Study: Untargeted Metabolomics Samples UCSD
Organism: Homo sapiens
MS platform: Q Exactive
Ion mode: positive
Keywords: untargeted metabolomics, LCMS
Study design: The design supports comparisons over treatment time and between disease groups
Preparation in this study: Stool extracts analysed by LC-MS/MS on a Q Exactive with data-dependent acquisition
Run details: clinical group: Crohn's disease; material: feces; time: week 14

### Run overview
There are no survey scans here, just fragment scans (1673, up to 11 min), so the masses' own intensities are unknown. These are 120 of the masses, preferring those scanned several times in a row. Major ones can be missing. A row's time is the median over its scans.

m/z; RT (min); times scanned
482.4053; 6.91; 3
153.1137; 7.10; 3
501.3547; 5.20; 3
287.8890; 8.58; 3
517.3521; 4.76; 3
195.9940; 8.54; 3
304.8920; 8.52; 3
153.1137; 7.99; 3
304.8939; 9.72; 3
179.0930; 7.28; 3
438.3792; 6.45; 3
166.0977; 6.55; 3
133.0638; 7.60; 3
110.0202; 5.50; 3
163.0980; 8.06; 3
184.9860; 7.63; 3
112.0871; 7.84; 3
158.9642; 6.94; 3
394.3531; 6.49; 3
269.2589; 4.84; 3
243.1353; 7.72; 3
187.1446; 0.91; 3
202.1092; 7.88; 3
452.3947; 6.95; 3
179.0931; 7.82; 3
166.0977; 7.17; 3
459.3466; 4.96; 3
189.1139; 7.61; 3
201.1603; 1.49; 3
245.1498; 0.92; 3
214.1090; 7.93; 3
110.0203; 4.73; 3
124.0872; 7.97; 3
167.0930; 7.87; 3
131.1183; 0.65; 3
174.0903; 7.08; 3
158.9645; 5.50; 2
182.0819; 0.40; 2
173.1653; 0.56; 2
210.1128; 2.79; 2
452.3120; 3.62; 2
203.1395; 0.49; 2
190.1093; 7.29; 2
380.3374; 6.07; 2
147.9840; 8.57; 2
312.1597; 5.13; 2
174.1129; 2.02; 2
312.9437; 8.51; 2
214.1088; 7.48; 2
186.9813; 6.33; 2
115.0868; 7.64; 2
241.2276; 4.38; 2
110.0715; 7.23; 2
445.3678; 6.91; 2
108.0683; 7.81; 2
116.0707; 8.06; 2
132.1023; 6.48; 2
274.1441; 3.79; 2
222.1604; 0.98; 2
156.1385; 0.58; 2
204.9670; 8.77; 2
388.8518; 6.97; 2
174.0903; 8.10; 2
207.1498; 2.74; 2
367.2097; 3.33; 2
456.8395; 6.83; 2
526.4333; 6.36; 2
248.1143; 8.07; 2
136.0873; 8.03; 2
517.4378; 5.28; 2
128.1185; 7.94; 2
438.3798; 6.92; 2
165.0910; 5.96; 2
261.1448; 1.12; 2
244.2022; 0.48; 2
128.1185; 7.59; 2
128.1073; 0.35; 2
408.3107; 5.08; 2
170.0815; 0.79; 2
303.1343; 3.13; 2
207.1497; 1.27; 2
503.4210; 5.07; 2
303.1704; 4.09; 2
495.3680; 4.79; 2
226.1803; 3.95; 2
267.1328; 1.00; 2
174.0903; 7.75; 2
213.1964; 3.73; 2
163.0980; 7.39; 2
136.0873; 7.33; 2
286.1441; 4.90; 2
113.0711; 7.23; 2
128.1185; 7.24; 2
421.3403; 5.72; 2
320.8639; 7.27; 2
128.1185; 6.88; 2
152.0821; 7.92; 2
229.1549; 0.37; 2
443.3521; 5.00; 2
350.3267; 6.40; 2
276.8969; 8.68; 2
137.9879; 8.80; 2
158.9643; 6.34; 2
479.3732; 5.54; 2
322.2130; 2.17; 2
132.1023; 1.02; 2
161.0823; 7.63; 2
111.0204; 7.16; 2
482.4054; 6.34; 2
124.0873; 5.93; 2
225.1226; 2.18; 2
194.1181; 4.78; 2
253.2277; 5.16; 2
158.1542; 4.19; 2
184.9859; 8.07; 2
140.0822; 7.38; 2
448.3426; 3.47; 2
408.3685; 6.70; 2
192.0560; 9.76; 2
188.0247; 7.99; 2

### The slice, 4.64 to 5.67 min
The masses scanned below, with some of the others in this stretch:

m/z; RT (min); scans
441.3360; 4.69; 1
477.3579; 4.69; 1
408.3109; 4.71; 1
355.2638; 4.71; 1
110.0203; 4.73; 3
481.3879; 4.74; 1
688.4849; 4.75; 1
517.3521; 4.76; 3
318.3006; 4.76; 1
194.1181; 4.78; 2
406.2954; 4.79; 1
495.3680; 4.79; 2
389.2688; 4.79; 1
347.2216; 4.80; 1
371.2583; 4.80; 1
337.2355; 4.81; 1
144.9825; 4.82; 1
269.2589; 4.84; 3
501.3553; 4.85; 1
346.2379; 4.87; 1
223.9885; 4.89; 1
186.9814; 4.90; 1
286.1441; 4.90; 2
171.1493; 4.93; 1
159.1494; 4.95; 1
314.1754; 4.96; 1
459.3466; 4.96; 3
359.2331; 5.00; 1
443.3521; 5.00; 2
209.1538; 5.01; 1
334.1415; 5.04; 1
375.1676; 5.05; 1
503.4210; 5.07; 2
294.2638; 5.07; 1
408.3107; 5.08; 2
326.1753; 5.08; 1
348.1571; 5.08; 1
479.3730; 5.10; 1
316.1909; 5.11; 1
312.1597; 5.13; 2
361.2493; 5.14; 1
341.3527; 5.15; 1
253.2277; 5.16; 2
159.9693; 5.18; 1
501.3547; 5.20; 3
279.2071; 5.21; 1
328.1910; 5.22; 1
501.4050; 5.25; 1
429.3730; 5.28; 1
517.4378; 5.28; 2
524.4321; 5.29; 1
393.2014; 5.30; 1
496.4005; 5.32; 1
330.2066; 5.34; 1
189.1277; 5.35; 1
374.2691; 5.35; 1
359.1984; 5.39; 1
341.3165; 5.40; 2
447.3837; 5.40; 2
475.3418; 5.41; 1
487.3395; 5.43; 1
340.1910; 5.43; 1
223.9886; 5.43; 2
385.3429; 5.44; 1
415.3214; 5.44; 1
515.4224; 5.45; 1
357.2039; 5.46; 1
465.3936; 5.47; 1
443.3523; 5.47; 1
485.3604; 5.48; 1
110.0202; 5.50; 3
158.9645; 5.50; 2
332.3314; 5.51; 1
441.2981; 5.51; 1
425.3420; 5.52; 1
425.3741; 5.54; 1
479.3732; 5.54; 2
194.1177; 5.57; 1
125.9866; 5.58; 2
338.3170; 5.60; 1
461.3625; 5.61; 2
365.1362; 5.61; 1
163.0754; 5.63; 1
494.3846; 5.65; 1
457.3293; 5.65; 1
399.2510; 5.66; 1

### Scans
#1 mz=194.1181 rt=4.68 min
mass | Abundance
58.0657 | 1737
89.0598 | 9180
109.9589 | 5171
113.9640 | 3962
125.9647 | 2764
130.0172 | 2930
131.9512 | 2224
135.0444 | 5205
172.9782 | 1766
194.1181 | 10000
Tentative composition C11H16NO2+. Some main peaks are unassigned, so the spectrum may be mixed.

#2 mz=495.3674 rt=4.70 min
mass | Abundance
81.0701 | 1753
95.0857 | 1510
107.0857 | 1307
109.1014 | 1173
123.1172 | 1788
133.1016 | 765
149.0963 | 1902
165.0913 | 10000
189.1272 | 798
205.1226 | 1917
Ion C29H51O6+, likely [M+H]+ of C29H50O6; structure open. This scan alone may not settle the call. (p = 0.75).
Peak assignments: 205.1226: C13H17O2+; 189.1272: C13H17O+; 165.0913: C10H13O2+; 149.0963: C10H13O+; 133.1016: C10H13+; 123.1172: C9H15+; 109.1014: C8H13+; 107.0857: C8H11+; 95.0857: C7H11+; 81.0701: C6H9+

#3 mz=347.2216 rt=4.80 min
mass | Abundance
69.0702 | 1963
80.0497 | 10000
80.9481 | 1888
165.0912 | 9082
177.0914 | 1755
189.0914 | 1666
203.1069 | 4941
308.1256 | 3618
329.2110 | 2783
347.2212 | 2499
Ion formula C21H31O4+; adduct and structure open. (p = 0.98).
Structure candidates for C21H30O4 [M+H]+, most likely first: CCOC(=O)C(C)=CCCC1(C)CCc2c(C)c(O)c(C)c(C)c2O1 22%; 7'-carboxy-alpha-tocotrienol, CC(=CCCC1(C)CCc2c(C)c(O)c(C)c(C)c2O1)CCC(=O)O 21%; CC(=O)Oc1c(C)c(C)c2c(c1C)CCC(C)(CCC1OC1(C)C)O2 3%; other 54%
Peak assignments: 347.2212: precursor; 329.2110: C21H29O3+ (loss of H2O); 203.1069: C13H15O2+; 189.0914: C12H13O2+; 177.0914: C11H13O2+; 165.0912: C10H13O2+; 69.0702: C5H9+

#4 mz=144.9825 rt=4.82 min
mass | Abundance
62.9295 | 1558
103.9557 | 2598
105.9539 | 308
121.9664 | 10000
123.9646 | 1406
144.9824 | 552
Likely inorganic or metal-containing ion. (p = 0.80)

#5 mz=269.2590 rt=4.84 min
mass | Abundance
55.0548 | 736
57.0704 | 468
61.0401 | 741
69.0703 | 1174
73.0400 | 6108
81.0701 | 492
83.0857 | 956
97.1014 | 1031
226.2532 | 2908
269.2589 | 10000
Ion C16H33N2O+, likely [M+H]+ of C16H32N2O; structure open. (p = 0.80).
Peak assignments: 269.2589: precursor; 226.2532: C15H32N+ (loss of HNCO); 97.1014: C7H13+; 83.0857: C6H11+; 81.0701: C6H9+; 73.0400: C2H5N2O+; 69.0703: C5H9+; 57.0704: C4H9+; 55.0548: C4H7+

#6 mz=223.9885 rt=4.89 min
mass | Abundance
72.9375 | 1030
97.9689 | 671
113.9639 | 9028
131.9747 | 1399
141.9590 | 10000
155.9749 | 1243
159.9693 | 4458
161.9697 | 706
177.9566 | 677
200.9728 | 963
Likely inorganic or metal-containing ion. (p = 0.80)

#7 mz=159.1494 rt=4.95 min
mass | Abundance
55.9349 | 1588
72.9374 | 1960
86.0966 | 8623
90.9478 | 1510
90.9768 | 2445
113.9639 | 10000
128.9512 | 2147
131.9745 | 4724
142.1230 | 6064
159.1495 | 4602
Likely C3:0 Cadaverine, CCC(=O)NCCCCCN (C8H18N2O, [M+H]+).

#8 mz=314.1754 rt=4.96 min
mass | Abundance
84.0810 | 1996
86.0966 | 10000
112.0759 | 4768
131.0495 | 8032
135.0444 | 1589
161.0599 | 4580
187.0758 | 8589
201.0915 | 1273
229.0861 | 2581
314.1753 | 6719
Ion formula C19H24NO3+; adduct and structure open. (p = 1.00). Likely class: Benzodioxoles.
Peak assignments: 314.1753: precursor; 229.0861: C14H13O3+ (loss of C5H11N); 201.0915: C13H13O2+; 187.0758: C12H11O2+; 161.0599: C10H9O2+; 135.0444: C8H7O2+; 131.0495: C9H7O+; 112.0759: C6H10NO+; 86.0966: C5H12N+; 84.0810: C5H10N+

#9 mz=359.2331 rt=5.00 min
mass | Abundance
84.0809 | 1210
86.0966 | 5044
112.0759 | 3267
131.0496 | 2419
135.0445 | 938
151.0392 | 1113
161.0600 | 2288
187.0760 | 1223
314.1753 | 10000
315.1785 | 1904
Losses from the precursor: C2H7N to 314.1753. Tentative formulas, best first: C21H31N2O3+, score 0.60. Top candidate: [M+H]+ of C21H30N2O3. Assuming C21H31N2O3+: fragments: 314.1753 C19H24NO3+, 187.0760 C12H11O2+, 161.0600 C10H9O2+, 151.0392 C8H7O3+, 135.0445 C8H7O2+, 131.0496 C9H7O+, 112.0759 C6H10NO+, 86.0966 C5H12N+, 84.0809 C5H10N+.

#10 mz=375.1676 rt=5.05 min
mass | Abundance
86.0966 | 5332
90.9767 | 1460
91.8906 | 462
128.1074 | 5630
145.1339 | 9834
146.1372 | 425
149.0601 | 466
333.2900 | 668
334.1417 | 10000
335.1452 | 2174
Low-mass fragments fit 145.1339 C7H17N2O+, 128.1074 C7H14NO+, 86.0966 C5H12N+.

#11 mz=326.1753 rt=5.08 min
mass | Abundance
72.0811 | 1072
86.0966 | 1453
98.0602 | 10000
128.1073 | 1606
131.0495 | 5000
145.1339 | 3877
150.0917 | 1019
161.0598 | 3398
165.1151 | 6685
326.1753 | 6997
Likely O=C(C=CC=CCCC=Cc1ccc2c(c1)OCO2)N1CCCC1 (C20H23NO3, [M+H]+). (p = 0.71). Likely class: Benzodioxoles.
Structure candidates for C20H23NO3 [M+H]+, most likely first: O=C(C=CC=CCCC=Cc1ccc2c(c1)OCO2)N1CCCC1 71%; other 29%
Peak assignments: 326.1753: precursor; 165.1151: C10H15NO+•; 161.0598: C10H9O2+; 150.0917: C9H12NO+; 131.0495: C9H7O+; 128.1073: C7H14NO+; 98.0602: C5H8NO+; 86.0966: C5H12N+; 72.0811: C4H10N+

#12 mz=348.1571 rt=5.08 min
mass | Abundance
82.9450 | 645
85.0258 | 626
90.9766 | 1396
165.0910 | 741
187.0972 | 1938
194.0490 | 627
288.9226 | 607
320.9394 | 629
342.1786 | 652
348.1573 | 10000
Comes out with scan 11, and the two masses fit one molecule, C20H23NO3, as [M+H]+ there and [M+Na]+ here. That would make the ion C20H23NNaO3+.

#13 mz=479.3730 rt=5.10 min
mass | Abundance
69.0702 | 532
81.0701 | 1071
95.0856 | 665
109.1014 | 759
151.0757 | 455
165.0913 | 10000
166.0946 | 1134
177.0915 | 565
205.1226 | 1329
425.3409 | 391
[M+H]+ of C29H50O5; a weak lead is Cc1c(C)c2c(c(C)c1O)CCC(C)(CCCC(C)CCCC(C)(O)CCC(O)C(C)(C)O)O2 or something close to it. (p = 0.51). Likely class: Prenol lipids.
Structure candidates for C29H50O5 [M+H]+, most likely first: Cc1c(C)c2c(c(C)c1O)CCC(C)(CCCC(C)CCCC(C)(O)CCC(O)C(C)(C)O)O2 11%; CCC(O)C(O)CCC(C)(O)CCCC(C)CCCC1(C)CCc2c(C)c(O)c(C)c(C)c2O1 6%; Cc1c(C)c2c(c(C)c1O)CCC(C)(CCCC(CO)CCCC(CO)CCCC(C)CO)O2 4%; other 79%
Peak assignments: 205.1226: C13H17O2+; 177.0915: C11H13O2+; 165.0913: C10H13O2+; 151.0757: C9H11O2+; 109.1014: C8H13+; 95.0856: C7H11+; 81.0701: C6H9+; 69.0702: C5H9+

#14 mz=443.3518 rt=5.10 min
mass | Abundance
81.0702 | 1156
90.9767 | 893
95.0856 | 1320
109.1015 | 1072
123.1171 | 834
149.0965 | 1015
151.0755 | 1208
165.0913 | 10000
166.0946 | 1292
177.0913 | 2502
Ion formula C29H47O3+; adduct and structure open. (p = 1.00). Likely class: Prenol lipids.
Peak assignments: 177.0913: C11H13O2+; 165.0913: C10H13O2+; 151.0755: C9H11O2+; 149.0965: C10H13O+; 123.1171: C9H15+; 109.1015: C8H13+; 95.0856: C7H11+; 81.0702: C6H9+

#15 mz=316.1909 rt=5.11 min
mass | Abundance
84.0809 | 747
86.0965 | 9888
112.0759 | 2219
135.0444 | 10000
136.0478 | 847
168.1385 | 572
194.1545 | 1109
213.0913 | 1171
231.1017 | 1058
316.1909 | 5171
C19H25NO3, [M+H]+: piperettine or an isomer (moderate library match). O=C(CCCCC=Cc1ccc2c(c1)OCO2)N1CCCCC1. Class: Organoheterocyclic compounds > Benzodioxoles.
Peak assignments: 316.1909: precursor; 231.1017: C14H15O3+ (loss of C5H11N); 213.0913: C14H13O2+; 194.1545: C12H20NO+; 135.0444: C8H7O2+; 112.0759: C6H10NO+; 86.0965: C5H12N+; 84.0809: C5H10N+

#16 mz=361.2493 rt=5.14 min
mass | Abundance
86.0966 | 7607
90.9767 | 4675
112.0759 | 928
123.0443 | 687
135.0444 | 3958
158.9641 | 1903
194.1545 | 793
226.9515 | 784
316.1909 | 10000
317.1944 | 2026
Tentatively Piperolein B, O=C(CCCCCCC=Cc1ccc2c(c1)OCO2)N1CCCCC1 (C21H29NO3, [M+NH4]+). (p = 0.65).
Peak assignments: 316.1909: C19H26NO3+ (loss of C2H7N); 194.1545: C12H20NO+; 135.0444: C8H7O2+; 123.0443: C7H7O2+; 112.0759: C6H10NO+; 86.0966: C5H12N+

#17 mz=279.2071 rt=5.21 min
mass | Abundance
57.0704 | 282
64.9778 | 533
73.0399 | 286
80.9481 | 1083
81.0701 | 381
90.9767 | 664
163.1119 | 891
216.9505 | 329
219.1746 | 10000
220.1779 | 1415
Ion C16H27N2O2+, likely [M+H]+ of C16H26N2O2; structure open. (p = 0.99). Likely class: Benzene and substituted derivatives.
Peak assignments: 219.1746: C15H23O+ (loss of CH4N2O); 163.1119: C11H15O+

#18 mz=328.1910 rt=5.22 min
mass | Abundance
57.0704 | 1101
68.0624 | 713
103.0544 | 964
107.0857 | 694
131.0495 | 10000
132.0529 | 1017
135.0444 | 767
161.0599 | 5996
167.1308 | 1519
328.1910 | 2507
Ion formula C20H26NO3+; adduct and structure open. (p = 1.00). Likely class: Benzodioxoles.
Peak assignments: 328.1910: precursor; 161.0599: C10H9O2+; 135.0444: C8H7O2+; 131.0495: C9H7O+; 107.0857: C8H11+; 103.0544: C8H7+; 57.0704: C4H9+

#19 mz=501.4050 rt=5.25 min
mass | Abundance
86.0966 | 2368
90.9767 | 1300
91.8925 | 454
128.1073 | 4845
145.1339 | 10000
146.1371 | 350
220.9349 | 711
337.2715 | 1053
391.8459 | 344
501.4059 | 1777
Low-mass fragments fit 145.1339 C7H17N2O+, 128.1073 C7H14NO+, 86.0966 C5H12N+. Tentative formulas, best first: C31H53N2O3+, score 0.29.

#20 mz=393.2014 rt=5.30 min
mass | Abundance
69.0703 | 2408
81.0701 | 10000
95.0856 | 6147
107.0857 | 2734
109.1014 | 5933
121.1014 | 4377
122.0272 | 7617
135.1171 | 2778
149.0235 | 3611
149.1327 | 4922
Low-mass fragments fit 149.1327 C11H17+, 135.1171 C10H15+, 121.1014 C9H13+, 109.1014 C8H13+, 107.0857 C8H11+, 95.0856 C7H11+, 81.0701 C6H9+, 69.0703 C5H9+.

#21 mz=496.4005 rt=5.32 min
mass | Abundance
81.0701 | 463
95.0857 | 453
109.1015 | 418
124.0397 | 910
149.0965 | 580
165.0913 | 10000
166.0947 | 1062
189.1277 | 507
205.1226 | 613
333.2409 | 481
Ion C29H54NO5+, likely [M+NH4]+ of C29H50O5; structure open. (p = 0.82). Likely class: Prenol lipids.
Structure candidates for C29H50O5 [M+NH4]+, most likely first: Cc1c(C)c2c(c(C)c1O)CCC(C)(CCCC(C)CCCC(C)(O)CCC(O)C(C)(C)O)O2 28%; Cc1c(C)c2c(c(C)c1O)CCC(C)(CCCC(CO)CCCC(CO)CCCC(C)CO)O2 6%; CCC(O)C(O)CCC(C)(O)CCCC(C)CCCC1(C)CCc2c(C)c(O)c(C)c(C)c2O1 5%; other 61%
Peak assignments: 205.1226: C13H17O2+; 189.1277: C13H17O+; 165.0913: C10H13O2+; 149.0965: C10H13O+; 109.1015: C8H13+; 95.0857: C7H11+; 81.0701: C6H9+

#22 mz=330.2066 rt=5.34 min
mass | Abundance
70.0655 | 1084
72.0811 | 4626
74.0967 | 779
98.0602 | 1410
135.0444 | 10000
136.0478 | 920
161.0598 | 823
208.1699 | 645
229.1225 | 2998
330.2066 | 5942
Tentatively Piperamide-C9:1, O=C(CCCCCCC=Cc1ccc2c(c1)OCO2)N1CCCC1 (C20H27NO3, [M+H]+). (p = 0.66). Likely class: Benzodioxoles.
Structure candidates for C20H27NO3 [M+H]+, most likely first: Piperamide-C9:1, O=C(CCCCCCC=Cc1ccc2c(c1)OCO2)N1CCCC1 66%; other 34%
Peak assignments: 330.2066: precursor; 229.1225: C15H17O2+; 208.1699: C13H22NO+; 161.0598: C10H9O2+; 135.0444: C8H7O2+; 98.0602: C5H8NO+; 74.0967: C4H12N+; 72.0811: C4H10N+; 70.0655: C4H8N+

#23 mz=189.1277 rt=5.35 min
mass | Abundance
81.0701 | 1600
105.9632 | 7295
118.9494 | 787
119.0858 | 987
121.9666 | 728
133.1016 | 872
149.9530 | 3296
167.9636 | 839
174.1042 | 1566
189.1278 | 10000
Tentative composition C13H17O+. May be an in-source fragment.

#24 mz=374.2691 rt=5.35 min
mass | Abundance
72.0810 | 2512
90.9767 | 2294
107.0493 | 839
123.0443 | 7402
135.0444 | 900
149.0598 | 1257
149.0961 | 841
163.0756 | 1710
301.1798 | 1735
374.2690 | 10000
Ion C23H36NO3+, likely [M+H]+ of C23H35NO3; structure open. (p = 0.85).
Peak assignments: 374.2690: precursor; 301.1798: C19H25O3+ (loss of C4H11N); 163.0756: C10H11O2+; 149.0961: C10H13O+; 149.0598: C9H9O2+; 135.0444: C8H7O2+; 123.0443: C7H7O2+; 107.0493: C7H7O+; 72.0810: C4H10N+

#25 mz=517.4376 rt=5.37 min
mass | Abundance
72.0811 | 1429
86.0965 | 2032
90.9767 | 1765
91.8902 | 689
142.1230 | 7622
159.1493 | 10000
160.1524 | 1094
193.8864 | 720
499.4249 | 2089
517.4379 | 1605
Ion C32H57N2O3+, likely [M+H]+ of C32H56N2O3; structure open. (p = 0.88). Likely class: Steroids and steroid derivatives.
Structure candidates for C32H56N2O3 [M+H]+, most likely first: CCC(=O)NCCCCCNC(=O)CCC(C)C1CCC2C3CCC4CC(O)CCC4(C)C3CCC12C (in silico) 14%; COC1CCC2(C)C(CCC3C2CCC2(C)C(C(C)CCC(=O)NCCCCCNC(C)=O)CCC32)C1 (in silico) 3%; other 83%
Peak assignments: 517.4379: precursor; 499.4249: C32H55N2O2+ (loss of H2O); 159.1493: C8H19N2O+; 142.1230: C8H16NO+; 86.0965: C5H12N+; 72.0811: C4H10N+

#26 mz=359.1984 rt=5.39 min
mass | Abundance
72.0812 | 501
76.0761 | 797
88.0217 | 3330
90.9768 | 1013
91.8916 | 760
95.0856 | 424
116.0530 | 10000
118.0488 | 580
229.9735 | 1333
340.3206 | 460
Low-mass fragments fit 76.0761 C3H10NO+, 72.0812 C4H10N+.

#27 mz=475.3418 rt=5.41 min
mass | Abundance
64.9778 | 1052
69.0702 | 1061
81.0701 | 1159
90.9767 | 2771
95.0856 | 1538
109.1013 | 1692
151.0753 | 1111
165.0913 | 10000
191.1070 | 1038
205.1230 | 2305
Tentative composition C29H47O5+. (p = 0.80).
Peak assignments: 205.1230: C13H17O2+; 191.1070: C12H15O2+; 165.0913: C10H13O2+; 151.0753: C9H11O2+; 109.1013: C8H13+; 95.0856: C7H11+; 81.0701: C6H9+; 69.0702: C5H9+

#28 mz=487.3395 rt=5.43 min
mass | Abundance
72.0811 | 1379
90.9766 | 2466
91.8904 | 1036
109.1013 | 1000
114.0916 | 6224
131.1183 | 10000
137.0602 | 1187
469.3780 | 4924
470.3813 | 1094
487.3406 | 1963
Low-mass fragments fit 137.0602 C8H9O2+, 131.1183 C6H15N2O+, 114.0916 C6H12NO+, 109.1013 C8H13+, 72.0811 C4H10N+.

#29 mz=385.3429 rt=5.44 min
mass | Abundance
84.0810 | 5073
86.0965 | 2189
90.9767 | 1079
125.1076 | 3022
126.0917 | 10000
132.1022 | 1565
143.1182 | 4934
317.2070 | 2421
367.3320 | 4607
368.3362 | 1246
Ion C22H45N2O3+, likely [M+H]+ of C22H44N2O3; structure open. (p = 0.91).
Peak assignments: 367.3320: C22H43N2O2+ (loss of H2O); 143.1182: C7H15N2O+; 132.1022: C6H14NO2+; 126.0917: C7H12NO+; 125.1076: C7H13N2+; 86.0965: C5H12N+; 84.0810: C5H10N+

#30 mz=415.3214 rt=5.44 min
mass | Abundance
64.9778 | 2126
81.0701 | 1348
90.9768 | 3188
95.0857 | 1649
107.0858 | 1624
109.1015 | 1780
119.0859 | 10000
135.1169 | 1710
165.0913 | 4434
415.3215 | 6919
Ion C27H43O3+, likely [M+H]+ of C27H42O3; structure open. (p = 0.82).
Structure candidates for C27H42O3 [M+H]+, most likely first: CC1(C)CCC2(C(=O)O)CCC3C(=CCC4C5(C)CCC(O)CC5CCC34C)C2C1 6%; COC(=O)C12CCCC(C)C1C1=CCC3C4(C)CCC(O)CC4CCC3(C)C1CC2 5%; C=CCOC(=O)CCC(C)C1CCC2C3CC=C4CC(O)CCC4(C)C3CCC12C 5%; other 84%
Peak assignments: 415.3215: precursor; 165.0913: C10H13O2+; 135.1169: C10H15+; 119.0859: C9H11+; 109.1015: C8H13+; 107.0858: C8H11+; 95.0857: C7H11+; 81.0701: C6H9+

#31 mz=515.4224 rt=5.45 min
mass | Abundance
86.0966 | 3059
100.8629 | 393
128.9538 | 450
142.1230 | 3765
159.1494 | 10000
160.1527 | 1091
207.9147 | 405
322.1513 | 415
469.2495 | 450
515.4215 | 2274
Low-mass fragments fit 159.1494 C8H19N2O+, 142.1230 C8H16NO+, 86.0966 C5H12N+. Tentative formulas, best first: C32H55N2O3+, score 0.41.

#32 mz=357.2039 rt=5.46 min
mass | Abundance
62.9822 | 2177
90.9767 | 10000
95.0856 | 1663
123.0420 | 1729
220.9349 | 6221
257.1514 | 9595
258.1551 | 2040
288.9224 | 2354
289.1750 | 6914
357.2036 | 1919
Ion C20H30NaO4+, likely [M+Na]+ of C20H30O4; structure open. Some main peaks are unassigned, so the spectrum may be mixed.

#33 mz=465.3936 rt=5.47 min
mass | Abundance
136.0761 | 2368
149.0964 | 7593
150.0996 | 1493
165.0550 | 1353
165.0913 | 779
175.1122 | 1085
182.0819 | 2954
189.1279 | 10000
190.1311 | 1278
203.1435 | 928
Ion C29H53O4+, likely [M+H]+ of C29H52O4; structure open. (p = 0.74).
Peak assignments: 203.1435: C14H19O+; 189.1279: C13H17O+; 175.1122: C12H15O+; 165.0913: C10H13O2+; 165.0550: C9H9O3+; 149.0964: C10H13O+

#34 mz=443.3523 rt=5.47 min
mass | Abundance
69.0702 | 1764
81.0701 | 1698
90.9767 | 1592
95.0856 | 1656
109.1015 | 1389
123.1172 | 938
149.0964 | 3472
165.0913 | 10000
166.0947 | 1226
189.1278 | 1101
Ion formula C29H47O3+; adduct and structure open. (p = 1.00). Likely class: Prenol lipids.
Peak assignments: 189.1278: C13H17O+; 165.0913: C10H13O2+; 149.0964: C10H13O+; 123.1172: C9H15+; 109.1015: C8H13+; 95.0856: C7H11+; 81.0701: C6H9+; 69.0702: C5H9+

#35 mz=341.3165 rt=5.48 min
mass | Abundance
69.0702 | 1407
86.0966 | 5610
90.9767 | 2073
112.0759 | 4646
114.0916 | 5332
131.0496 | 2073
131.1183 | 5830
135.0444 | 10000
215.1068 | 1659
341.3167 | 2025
Ion C20H41N2O2+, likely [M+H]+ of C20H40N2O2; structure open. This scan alone may not settle the call. (p = 0.81).
Structure candidates for C20H40N2O2 [M+H]+, most likely first: CCCCCCCCCCCC(=O)NCCCCCNC(=O)CC (in silico) 11%; other 89%
Peak assignments: 341.3167: precursor; 131.1183: C6H15N2O+; 114.0916: C6H12NO+; 112.0759: C6H10NO+; 86.0966: C5H12N+; 69.0702: C5H9+

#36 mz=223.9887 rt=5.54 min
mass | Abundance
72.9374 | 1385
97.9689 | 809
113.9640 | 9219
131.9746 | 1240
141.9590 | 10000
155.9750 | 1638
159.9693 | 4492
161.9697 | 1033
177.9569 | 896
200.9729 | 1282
Likely inorganic or metal-containing ion. (p = 0.80)

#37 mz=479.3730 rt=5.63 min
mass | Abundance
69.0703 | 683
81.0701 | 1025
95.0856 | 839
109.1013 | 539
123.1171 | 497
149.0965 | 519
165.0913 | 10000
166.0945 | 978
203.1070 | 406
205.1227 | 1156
[M+H]+ of C29H50O5; a weak lead is Cc1c(C)c2c(c(C)c1O)CCC(C)(CCCC(C)CCCC(C)(O)CCC(O)C(C)(C)O)O2 or something close to it. (p = 0.51). Likely class: Prenol lipids.
Structure candidates for C29H50O5 [M+H]+, most likely first: Cc1c(C)c2c(c(C)c1O)CCC(C)(CCCC(C)CCCC(C)(O)CCC(O)C(C)(C)O)O2 12%; CCC(O)C(O)CCC(C)(O)CCCC(C)CCCC1(C)CCc2c(C)c(O)c(C)c(C)c2O1 6%; Cc1c(C)c2c(c(C)c1O)CCC(C)(CCCC(CO)CCCC(CO)CCCC(C)CO)O2 4%; other 78%
Peak assignments: 205.1227: C13H17O2+; 203.1070: C13H15O2+; 165.0913: C10H13O2+; 149.0965: C10H13O+; 123.1171: C9H15+; 109.1013: C8H13+; 95.0856: C7H11+; 81.0701: C6H9+; 69.0703: C5H9+

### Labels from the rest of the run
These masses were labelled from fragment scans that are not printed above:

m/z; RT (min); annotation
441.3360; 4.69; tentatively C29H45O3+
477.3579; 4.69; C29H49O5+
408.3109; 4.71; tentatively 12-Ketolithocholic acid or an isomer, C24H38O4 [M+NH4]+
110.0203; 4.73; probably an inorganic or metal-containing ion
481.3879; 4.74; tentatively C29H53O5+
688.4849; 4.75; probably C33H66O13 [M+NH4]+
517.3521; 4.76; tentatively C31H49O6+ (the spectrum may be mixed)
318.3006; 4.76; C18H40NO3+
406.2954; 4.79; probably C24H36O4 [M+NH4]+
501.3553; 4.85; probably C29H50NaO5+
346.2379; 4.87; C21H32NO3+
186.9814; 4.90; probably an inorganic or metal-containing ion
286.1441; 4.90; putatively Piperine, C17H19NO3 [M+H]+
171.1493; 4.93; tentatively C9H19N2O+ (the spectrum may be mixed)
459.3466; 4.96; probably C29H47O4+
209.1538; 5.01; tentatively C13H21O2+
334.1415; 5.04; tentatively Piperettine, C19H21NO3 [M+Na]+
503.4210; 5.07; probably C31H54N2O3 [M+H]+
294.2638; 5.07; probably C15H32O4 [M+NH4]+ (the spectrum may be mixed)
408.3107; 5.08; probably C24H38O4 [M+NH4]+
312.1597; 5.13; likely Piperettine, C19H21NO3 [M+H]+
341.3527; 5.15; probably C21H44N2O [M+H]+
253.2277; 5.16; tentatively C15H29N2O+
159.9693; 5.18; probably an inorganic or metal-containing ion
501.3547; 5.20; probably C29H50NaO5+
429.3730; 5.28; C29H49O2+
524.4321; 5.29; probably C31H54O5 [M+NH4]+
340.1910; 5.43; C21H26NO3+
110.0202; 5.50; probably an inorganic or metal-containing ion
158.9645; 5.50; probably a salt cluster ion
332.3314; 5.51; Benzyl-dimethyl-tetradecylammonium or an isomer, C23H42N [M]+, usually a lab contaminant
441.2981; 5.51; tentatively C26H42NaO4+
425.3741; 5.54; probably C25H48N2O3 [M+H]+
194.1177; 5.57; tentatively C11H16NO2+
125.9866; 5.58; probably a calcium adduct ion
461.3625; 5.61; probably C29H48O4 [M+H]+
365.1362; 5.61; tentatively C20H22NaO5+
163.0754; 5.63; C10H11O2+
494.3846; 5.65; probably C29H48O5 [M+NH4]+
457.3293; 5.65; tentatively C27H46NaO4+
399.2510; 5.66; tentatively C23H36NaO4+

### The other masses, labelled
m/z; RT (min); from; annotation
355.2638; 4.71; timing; probably [M+H-2H2O]+ of the molecule that gives 408.3109 (tentatively 12-Ketolithocholic acid or an isomer)
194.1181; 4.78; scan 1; tentatively C11H16NO2+ (the spectrum may be mixed)
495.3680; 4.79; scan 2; probably C29H50O6 [M+H]+
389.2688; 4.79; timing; probably [M+H]+ of the molecule that gives 406.2954 (C24H36O4)
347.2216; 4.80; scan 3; C21H31O4+
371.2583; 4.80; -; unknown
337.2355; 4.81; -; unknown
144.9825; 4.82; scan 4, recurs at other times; probably an inorganic or metal-containing ion (perhaps background, or a peak's tail)
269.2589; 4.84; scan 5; probably C16H32N2O [M+H]+
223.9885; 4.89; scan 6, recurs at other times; probably an inorganic or metal-containing ion (perhaps background, or a peak's tail)
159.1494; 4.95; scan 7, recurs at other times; likely C3:0 Cadaverine, C8H18N2O [M+H]+ (perhaps background, or a peak's tail)
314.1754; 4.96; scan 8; C19H24NO3+
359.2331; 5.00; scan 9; unknown
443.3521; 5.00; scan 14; C29H47O3+
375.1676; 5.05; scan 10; unknown
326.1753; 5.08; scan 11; likely O=C(C=CC=CCCC=Cc1ccc2c(c1)OCO2)N1CCCC1, C20H23NO3 [M+H]+
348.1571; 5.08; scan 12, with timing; probably [M+Na]+ of the molecule that gives 326.1753 (likely O=C(C=CC=CCCC=Cc1ccc2c(c1)OCO2)N1CCCC1)
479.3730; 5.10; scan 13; tentatively Cc1c(C)c2c(c(C)c1O)CCC(C)(CCCC(C)CCCC(C)(O)CCC(O)C(C)(C)O)O2 or an isomer, C29H50O5 [M+H]+
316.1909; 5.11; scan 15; tentatively piperettine or an isomer, C19H25NO3 [M+H]+
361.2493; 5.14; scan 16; tentatively Piperolein B, C21H29NO3 [M+NH4]+
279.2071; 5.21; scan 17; probably C16H26N2O2 [M+H]+
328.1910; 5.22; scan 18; C20H26NO3+
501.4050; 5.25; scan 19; unknown
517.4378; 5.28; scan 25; probably C32H56N2O3 [M+H]+
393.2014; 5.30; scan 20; unknown
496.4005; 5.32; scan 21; probably C29H50O5 [M+NH4]+
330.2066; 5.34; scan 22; tentatively Piperamide-C9:1, C20H27NO3 [M+H]+
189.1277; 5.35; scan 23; tentatively C13H17O+
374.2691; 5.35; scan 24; probably C23H35NO3 [M+H]+
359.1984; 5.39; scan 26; unknown
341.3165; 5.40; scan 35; probably C20H40N2O2 [M+H]+
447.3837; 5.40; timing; probably [M+H-H2O]+ of the molecule that gives 465.3936 (C29H52O4)
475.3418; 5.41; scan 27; tentatively C29H47O5+
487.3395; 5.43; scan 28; unknown
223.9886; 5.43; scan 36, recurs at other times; probably an inorganic or metal-containing ion (perhaps background, or a peak's tail)
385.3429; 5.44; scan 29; probably C22H44N2O3 [M+H]+
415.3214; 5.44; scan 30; probably C27H42O3 [M+H]+
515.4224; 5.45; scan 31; unknown
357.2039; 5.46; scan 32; probably C20H30O4 [M+Na]+ (the spectrum may be mixed)
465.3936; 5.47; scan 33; probably C29H52O4 [M+H]+
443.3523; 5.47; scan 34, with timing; probably [M+H-2H2O]+ of the molecule that gives 479.3732 (C29H50O5)
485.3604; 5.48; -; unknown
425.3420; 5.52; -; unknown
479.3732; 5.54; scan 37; tentatively Cc1c(C)c2c(c(C)c1O)CCC(C)(CCCC(C)CCCC(C)(O)CCC(O)C(C)(C)O)O2 or an isomer, C29H50O5 [M+H]+
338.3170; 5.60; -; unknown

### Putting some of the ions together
- At 4.71 min, 2 masses probably come from one molecule, tentatively 12-Ketolithocholic acid or an isomer (C24H38O4): 408.3109 [M+NH4]+ and 355.2638 [M+H-2H2O]+.
- At 4.79 min, 2 masses probably come from one molecule, C24H36O4: 406.2954 [M+NH4]+ and 389.2688 [M+H]+.
- At 5.08 min, 2 masses probably come from one molecule, likely O=C(C=CC=CCCC=Cc1ccc2c(c1)OCO2)N1CCCC1 (C20H23NO3): 326.1753 [M+H]+ and 348.1571 [M+Na]+.
- At 5.47 min, 2 masses probably come from one molecule, C29H52O4: 465.3936 [M+H]+ and 447.3837 [M+H-H2O]+.
- At 5.54 min, 2 masses probably come from one molecule, tentatively Cc1c(C)c2c(c(C)c1O)CCC(C)(CCCC(C)CCCC(C)(O)CCC(O)C(C)(C)O)O2 or an isomer (C29H50O5): 479.3732 [M+H]+ and 443.3523 [M+H-2H2O]+.